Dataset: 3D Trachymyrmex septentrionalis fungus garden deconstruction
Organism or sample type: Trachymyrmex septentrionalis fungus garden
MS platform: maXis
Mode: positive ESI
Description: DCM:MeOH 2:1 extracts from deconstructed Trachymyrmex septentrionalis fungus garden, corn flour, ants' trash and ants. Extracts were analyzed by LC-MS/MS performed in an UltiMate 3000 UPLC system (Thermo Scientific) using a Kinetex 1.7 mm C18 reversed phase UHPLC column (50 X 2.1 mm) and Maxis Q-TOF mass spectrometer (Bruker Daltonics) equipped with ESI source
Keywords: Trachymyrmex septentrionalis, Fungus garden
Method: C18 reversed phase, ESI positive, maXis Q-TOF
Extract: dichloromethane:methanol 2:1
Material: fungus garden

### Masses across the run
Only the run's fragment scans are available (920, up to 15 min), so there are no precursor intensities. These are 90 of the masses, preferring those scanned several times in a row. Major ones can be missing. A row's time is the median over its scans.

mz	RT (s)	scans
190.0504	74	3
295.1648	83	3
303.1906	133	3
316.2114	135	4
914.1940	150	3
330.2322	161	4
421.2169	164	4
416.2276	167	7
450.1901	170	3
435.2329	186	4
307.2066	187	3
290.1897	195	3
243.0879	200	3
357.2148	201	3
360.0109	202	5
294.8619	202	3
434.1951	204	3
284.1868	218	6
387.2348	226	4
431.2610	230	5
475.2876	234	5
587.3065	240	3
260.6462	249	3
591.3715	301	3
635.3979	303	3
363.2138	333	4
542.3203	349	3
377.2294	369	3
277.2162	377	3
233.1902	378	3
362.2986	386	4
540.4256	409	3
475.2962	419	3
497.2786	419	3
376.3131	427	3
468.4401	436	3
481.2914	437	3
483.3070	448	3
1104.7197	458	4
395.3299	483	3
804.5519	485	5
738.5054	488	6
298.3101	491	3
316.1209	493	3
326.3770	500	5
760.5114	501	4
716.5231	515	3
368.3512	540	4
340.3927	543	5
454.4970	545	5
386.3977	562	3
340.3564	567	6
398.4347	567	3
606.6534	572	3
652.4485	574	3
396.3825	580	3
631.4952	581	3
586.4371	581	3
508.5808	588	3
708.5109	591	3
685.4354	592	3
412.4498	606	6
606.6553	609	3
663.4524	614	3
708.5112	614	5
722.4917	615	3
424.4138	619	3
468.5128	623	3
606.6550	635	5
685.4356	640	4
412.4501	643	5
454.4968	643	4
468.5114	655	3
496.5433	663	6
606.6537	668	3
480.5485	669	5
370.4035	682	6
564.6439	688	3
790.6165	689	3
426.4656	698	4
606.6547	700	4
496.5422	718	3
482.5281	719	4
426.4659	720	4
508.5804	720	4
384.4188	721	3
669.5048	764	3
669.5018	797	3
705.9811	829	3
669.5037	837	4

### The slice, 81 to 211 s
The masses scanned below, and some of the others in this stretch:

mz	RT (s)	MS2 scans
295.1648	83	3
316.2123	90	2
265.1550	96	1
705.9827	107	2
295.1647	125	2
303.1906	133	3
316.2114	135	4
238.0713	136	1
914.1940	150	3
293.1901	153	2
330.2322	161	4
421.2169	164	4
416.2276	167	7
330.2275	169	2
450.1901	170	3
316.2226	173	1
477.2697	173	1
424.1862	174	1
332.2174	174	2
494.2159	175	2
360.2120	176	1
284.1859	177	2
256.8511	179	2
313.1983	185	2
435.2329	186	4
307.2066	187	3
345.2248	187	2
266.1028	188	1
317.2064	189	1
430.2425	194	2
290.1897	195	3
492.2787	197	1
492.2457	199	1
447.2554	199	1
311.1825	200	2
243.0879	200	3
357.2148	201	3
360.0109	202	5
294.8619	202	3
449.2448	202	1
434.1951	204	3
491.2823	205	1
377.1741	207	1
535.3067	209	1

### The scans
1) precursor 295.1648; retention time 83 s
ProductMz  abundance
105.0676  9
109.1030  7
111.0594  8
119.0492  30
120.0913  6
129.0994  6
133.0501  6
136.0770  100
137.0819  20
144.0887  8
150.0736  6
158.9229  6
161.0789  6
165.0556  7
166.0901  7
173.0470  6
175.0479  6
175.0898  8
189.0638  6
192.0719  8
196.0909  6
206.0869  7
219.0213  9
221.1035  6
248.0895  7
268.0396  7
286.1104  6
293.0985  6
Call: Likely formula C15H22N2O4 ([M+H]+, ion C15H23N2O4+). (p = 0.93). Likely class: Carboxylic acids and derivatives.
Peak formulas, by exact mass:
  119.0492 C8H7O+ loss of C7H16N2O3
  133.0501 C5H9O4+ loss of C10H14N2
  136.0770 C8H10NO+ loss of C7H13NO3
  165.0556 C9H9O3+ loss of C6H14N2O

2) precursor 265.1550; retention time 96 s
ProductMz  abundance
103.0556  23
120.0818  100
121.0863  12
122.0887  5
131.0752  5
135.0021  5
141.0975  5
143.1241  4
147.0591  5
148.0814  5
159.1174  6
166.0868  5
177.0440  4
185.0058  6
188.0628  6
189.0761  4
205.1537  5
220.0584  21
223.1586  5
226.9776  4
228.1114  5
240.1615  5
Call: Likely formula C14H20N2O3 ([M+H]+, ion C14H21N2O3+). (p = 0.90). Likely class: Carboxylic acids and derivatives.
Chance of each structure for C14H20N2O3 [M+H]+:
  2-(butylcarbamoylamino)-3-phenylpropanoic acid, CCCCNC(=O)NC(Cc1ccccc1)C(=O)O, p=26%
  Phenylalanylvaline, CC(C)C(NC(=O)C(N)Cc1ccccc1)C(=O)O, p=4%
  2-(butan-2-ylcarbamoylamino)-3-phenylpropanoic acid, CCC(C)NC(=O)NC(Cc1ccccc1)C(=O)O, p=4%
  2-(2-methylpropylcarbamoylamino)-3-phenylpropanoic acid, CC(C)CNC(=O)NC(Cc1ccccc1)C(=O)O, p=3%
  none of these, p=63%
Peak formulas, by exact mass:
  103.0556 C8H7+ loss of C6H14N2O3
  120.0818 C8H10N+ loss of C6H11NO3
  159.1174 C12H15+ loss of C2H6N2O3
  166.0868 C9H12NO2+ loss of C5H9NO

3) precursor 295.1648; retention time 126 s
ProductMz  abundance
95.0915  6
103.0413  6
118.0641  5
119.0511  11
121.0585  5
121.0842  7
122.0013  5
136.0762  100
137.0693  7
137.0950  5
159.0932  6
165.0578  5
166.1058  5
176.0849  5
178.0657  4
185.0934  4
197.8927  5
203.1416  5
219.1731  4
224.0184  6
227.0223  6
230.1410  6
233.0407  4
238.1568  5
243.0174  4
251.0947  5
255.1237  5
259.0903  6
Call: Likely formula C15H22N2O4 ([M+H]+, ion C15H23N2O4+). (p = 0.96). Likely class: Carboxylic acids and derivatives.
Peak formulas, by exact mass:
  136.0762 C8H10NO+ loss of C7H13NO3
  159.0932 C10H11N2+ loss of C5H12O4
  178.0657 C13H8N+
  185.0934 C8H13N2O3+ loss of C7H10O
  230.1410 C11H20NO4+ loss of C4H3N

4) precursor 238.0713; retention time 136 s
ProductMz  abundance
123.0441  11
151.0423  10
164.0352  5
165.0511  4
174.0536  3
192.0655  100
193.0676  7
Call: Likely formula C11H11NO5 ([M+H]+, ion C11H12NO5+). (p = 0.97). Likely class: Carboxylic acids and derivatives.
Chance of each structure for C11H11NO5 [M+H]+:
  CC(C(=O)O)N1Cc2c(O)cc(O)cc2C1=O (in silico), p=19%
  none of these, p=81%
Peak formulas, by exact mass:
  123.0441 C7H7O2+ loss of C4H5NO3
  164.0352 C8H6NO3+ loss of C3H6O2
  192.0655 C10H10NO3+ loss of CH2O2

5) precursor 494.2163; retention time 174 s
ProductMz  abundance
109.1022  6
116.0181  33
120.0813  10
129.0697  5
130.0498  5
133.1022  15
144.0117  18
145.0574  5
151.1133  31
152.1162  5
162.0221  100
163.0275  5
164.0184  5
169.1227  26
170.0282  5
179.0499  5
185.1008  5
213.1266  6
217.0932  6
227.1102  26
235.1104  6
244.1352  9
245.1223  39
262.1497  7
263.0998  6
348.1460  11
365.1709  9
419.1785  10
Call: Likely formula C20H35N3O9S ([M+H]+, ion C20H36N3O9S+). (p = 0.92). Likely class: Carboxylic acids and derivatives.
Chance of each structure for C20H35N3O9S [M+H]+:
  NC(CCC(=O)NC(CSC(CCCCCCCO)CC(=O)O)C(=O)NCC(=O)O)C(=O)O (in silico), p=18%
  none of these, p=82%
Peak formulas, by exact mass:
  109.1022 C8H13+
  120.0813 C8H10N+
  129.0697 C10H9+
  130.0498 C5H8NO3+
  133.1022 C10H13+
  144.0117 C5H6NO2S+
  151.1133 C10H15O+
  162.0221 C5H8NO3S+
  169.1227 C10H17O2+
  170.0282 C7H8NO2S+
  185.1008 C10H17OS+
  227.1102 C12H19O2S+
  235.1104 C9H19N2O3S+
  244.1352 C15H18NO2+
  245.1223 C12H21O3S+
  262.1497 C12H24NO3S+
  365.1709 C18H25N2O6+

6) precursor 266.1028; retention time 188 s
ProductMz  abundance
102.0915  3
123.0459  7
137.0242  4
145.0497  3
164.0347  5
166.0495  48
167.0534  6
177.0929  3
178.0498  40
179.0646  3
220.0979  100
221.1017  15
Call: Likely formula C13H15NO5 ([M+H]+, ion C13H16NO5+). (p = 0.97). Likely class: Carboxylic acids and derivatives.
Chance of each structure for C13H15NO5 [M+H]+:
  CC(C)C(C(=O)O)N1Cc2c(O)cc(O)cc2C1=O (in silico), p=13%
  Meyeroguilline A, O=C(O)CCCCN1Cc2c(O)cc(O)cc2C1=O, p=5%
  CCCC(C(=O)O)N1Cc2c(O)cc(O)cc2C1=O (in silico), p=4%
  none of these, p=78%
Peak formulas, by exact mass:
  137.0242 C7H5O3+ loss of C6H11NO2
  164.0347 C8H6NO3+ loss of C5H10O2
  166.0495 C8H8NO3+ loss of C5H8O2
  178.0498 C9H8NO3+ loss of C4H8O2
  220.0979 C12H14NO3+ loss of CH2O2

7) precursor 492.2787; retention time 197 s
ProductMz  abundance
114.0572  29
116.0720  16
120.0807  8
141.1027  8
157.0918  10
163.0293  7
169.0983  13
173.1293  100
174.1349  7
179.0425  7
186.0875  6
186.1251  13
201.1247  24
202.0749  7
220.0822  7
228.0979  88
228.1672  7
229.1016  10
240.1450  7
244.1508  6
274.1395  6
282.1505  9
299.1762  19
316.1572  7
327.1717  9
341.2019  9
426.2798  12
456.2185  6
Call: Fragments with one fitting formula: 120.0807 C8H10N+, 116.0720 C5H10NO2+.

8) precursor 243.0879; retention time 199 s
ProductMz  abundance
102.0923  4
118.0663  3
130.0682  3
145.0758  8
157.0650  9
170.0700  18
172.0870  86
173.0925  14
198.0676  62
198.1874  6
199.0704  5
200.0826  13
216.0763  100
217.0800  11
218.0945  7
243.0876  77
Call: C12H10N4O2, seen as [M+H]+. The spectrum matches lumichrome, Cc1cc2nc3[nH]c(=O)[nH]c(=O)c3nc2cc1C (MSI level 2).
Peak formulas, by exact mass:
  118.0663 C8H8N+ loss of C4H3N3O2
  145.0758 C9H9N2+ loss of C3H2N2O2
  172.0870 C10H10N3+ loss of C2HNO2
  198.0676 C11H8N3O+ loss of CH3NO
  200.0826 C11H10N3O+ loss of HNCO
  216.0763 C11H10N3O2+ loss of HCN
  243.0876 C12H11N4O2+ (precursor)

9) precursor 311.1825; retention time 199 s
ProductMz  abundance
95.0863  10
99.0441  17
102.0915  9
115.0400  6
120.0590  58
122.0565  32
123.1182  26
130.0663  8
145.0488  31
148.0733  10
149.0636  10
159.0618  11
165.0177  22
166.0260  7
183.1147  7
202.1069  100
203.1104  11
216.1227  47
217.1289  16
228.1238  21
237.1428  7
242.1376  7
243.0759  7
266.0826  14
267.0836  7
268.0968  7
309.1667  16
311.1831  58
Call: Fragments with one fitting formula: 123.1182 C9H15+, 115.0400 C5H7O3+, 95.0863 C7H11+.

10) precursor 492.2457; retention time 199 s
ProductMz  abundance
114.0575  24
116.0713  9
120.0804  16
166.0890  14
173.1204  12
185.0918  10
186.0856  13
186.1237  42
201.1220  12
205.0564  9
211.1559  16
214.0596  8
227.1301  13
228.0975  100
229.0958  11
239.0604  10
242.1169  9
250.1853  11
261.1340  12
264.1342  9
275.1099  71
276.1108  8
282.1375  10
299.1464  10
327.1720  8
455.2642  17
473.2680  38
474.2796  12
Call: Ion formula probably C23H34N5O7+. This spectrum alone may not be enough to confirm it. (p = 0.62).
Peak formulas, by exact mass:
  116.0713 C5H10NO2+
  120.0804 C8H10N+
  173.1204 C12H15N+•
  185.0918 C8H13N2O3+
  186.1237 C8H16N3O2+
  205.0564 C5H9N4O5+
  211.1559 C10H19N4O+
  228.0975 C9H14N3O4+
  264.1342 C13H18N3O3+
  327.1720 C19H23N2O3+ loss of C4H11N3O4

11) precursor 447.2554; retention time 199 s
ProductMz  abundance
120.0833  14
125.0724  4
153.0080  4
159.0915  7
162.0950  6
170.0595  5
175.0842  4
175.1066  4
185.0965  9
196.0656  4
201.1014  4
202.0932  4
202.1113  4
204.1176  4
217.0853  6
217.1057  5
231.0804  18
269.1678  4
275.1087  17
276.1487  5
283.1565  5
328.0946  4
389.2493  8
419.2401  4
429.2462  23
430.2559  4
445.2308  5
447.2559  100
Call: Ion formula probably C20H40NaO9+. This scan alone may not settle the call.

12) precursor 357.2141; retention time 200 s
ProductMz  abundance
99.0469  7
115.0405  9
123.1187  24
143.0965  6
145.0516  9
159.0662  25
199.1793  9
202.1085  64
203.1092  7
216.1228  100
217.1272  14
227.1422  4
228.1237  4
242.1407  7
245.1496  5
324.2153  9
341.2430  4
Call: Probably not a sample metabolite as such: magnesium adduct ion, MgC17H34N2O2Cl+. (p = 0.51)

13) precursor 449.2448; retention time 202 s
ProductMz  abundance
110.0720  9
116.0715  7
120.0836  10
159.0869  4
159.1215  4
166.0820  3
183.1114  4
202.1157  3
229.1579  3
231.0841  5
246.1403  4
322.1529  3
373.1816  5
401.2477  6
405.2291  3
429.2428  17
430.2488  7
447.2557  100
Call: Neutral losses: HF to 429.2428. Fragments with one fitting formula: 116.0715 C5H10NO2+.

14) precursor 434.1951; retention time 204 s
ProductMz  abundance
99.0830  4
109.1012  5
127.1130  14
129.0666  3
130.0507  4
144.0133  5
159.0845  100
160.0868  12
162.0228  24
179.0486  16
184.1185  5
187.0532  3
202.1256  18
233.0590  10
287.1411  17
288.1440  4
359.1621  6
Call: Likely formula C18H31N3O7S ([M+H]+, ion C18H32N3O7S+). (p = 0.96). Likely class: Carboxylic acids and derivatives.
Chance of each structure for C18H31N3O7S [M+H]+:
  CCCCCC(=O)CCSCC(NC(=O)CCC(N)C(=O)O)C(=O)NCC(=O)O (in silico), p=21%
  none of these, p=79%
Peak formulas, by exact mass:
  109.1012 C8H13+
  127.1130 C8H15O+
  130.0507 C5H8NO3+
  159.0845 C8H15OS+
  162.0228 C5H8NO3S+
  202.1256 C10H20NOS+
  287.1411 C16H19N2O3+

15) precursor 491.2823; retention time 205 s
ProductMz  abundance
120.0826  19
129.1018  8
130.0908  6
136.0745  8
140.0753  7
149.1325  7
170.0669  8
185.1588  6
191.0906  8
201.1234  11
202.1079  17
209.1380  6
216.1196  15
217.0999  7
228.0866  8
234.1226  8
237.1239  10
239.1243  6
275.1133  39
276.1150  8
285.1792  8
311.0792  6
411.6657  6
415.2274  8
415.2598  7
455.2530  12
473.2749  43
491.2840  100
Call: Neutral losses: H2O to 473.2749. Fragments with one fitting formula: 149.1325 C11H17+.

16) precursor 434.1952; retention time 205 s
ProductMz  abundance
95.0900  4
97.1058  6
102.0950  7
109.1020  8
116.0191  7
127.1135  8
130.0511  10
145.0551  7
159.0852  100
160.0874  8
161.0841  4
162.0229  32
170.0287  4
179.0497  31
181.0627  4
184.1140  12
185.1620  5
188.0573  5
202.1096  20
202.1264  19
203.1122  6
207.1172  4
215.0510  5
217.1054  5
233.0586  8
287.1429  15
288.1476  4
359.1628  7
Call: Likely formula C18H31N3O7S ([M+H]+, ion C18H32N3O7S+). (p = 0.94). Likely class: Carboxylic acids and derivatives.
Chance of each structure for C18H31N3O7S [M+H]+:
  CCCCCC(=O)CCSCC(NC(=O)CCC(N)C(=O)O)C(=O)NCC(=O)O (in silico), p=20%
  none of these, p=80%
Peak formulas, by exact mass:
  109.1020 C8H13+
  130.0511 C5H8NO3+
  159.0852 C8H15OS+
  162.0229 C5H8NO3S+
  170.0287 C7H8NO2S+
  202.1096 C12H14N2O+•
  202.1264 C10H20NOS+
  217.1054 C14H17S+
  233.0586 C8H13N2O4S+
  287.1429 C13H23N2O3S+ loss of C5H9NO4
  359.1628 C16H27N2O5S+ loss of C2H5NO2

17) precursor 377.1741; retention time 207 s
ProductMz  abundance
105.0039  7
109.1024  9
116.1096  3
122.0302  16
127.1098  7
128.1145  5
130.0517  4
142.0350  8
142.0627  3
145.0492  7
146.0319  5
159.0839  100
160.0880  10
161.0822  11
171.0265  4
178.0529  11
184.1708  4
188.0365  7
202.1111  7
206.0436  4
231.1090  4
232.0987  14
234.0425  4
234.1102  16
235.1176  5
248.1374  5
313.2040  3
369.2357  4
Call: Likely formula C16H28N2O6S ([M+H]+, ion C16H29N2O6S+). (p = 0.93). Likely class: Carboxylic acids and derivatives.
Chance of each structure for C16H28N2O6S [M+H]+:
  CCCCCC(=O)CCSCC(NC(=O)CCC(N)C(=O)O)C(=O)O (in silico), p=19%
  none of these, p=81%
Peak formulas, by exact mass:
  109.1024 C8H13+
  142.0350 C2H8NO6+
  145.0492 C6H9O4+
  159.0839 C8H15OS+
  161.0822 C7H13O4+
  232.0987 C13H14NO3+
  235.1176 C10H19O6+ loss of C6H10N2S

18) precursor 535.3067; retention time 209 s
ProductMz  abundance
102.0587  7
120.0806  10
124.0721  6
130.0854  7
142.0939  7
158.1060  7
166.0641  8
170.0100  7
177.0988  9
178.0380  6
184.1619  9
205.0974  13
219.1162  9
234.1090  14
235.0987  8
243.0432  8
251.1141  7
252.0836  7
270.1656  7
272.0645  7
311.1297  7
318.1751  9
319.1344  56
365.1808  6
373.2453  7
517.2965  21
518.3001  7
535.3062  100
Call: Neutral losses: H2O to 517.2965. Fragments with one fitting formula: 170.0100 C6H4NO5+, 120.0806 C8H10N+. Commonly read as 120.0806 (phenylalanine immonium), though other structures fit.

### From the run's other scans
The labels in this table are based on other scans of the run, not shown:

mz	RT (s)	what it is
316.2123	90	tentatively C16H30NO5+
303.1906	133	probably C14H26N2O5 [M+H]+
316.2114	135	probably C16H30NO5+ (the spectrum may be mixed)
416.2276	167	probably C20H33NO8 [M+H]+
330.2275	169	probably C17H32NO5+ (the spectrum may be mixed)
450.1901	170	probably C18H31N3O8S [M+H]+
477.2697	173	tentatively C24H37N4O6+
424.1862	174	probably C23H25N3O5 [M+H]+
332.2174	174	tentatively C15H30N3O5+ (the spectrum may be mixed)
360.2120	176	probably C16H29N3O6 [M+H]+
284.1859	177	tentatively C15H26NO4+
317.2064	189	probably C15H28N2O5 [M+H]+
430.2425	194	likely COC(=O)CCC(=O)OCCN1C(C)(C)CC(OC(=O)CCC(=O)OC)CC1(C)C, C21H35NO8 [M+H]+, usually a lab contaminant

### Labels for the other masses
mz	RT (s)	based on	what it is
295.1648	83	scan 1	probably C15H22N2O4 [M+H]+
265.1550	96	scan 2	probably C14H20N2O3 [M+H]+
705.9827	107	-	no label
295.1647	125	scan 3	probably C15H22N2O4 [M+H]+
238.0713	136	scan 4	probably C11H11NO5 [M+H]+
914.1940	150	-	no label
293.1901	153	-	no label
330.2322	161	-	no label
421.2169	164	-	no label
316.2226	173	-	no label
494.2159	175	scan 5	probably C20H35N3O9S [M+H]+
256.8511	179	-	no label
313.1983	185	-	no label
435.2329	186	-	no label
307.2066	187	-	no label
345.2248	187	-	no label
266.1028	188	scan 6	probably C13H15NO5 [M+H]+
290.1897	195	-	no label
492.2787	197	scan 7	no label
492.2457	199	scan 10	tentatively C23H34N5O7+
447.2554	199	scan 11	tentatively C20H40NaO9+
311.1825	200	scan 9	no label
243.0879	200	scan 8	putatively lumichrome, C12H10N4O2 [M+H]+
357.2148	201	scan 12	probably a magnesium adduct ion
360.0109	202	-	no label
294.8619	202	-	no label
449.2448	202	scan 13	no label
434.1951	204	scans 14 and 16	probably C18H31N3O7S [M+H]+
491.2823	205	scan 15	no label
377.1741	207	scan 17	probably C16H28N2O6S [M+H]+
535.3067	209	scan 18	no label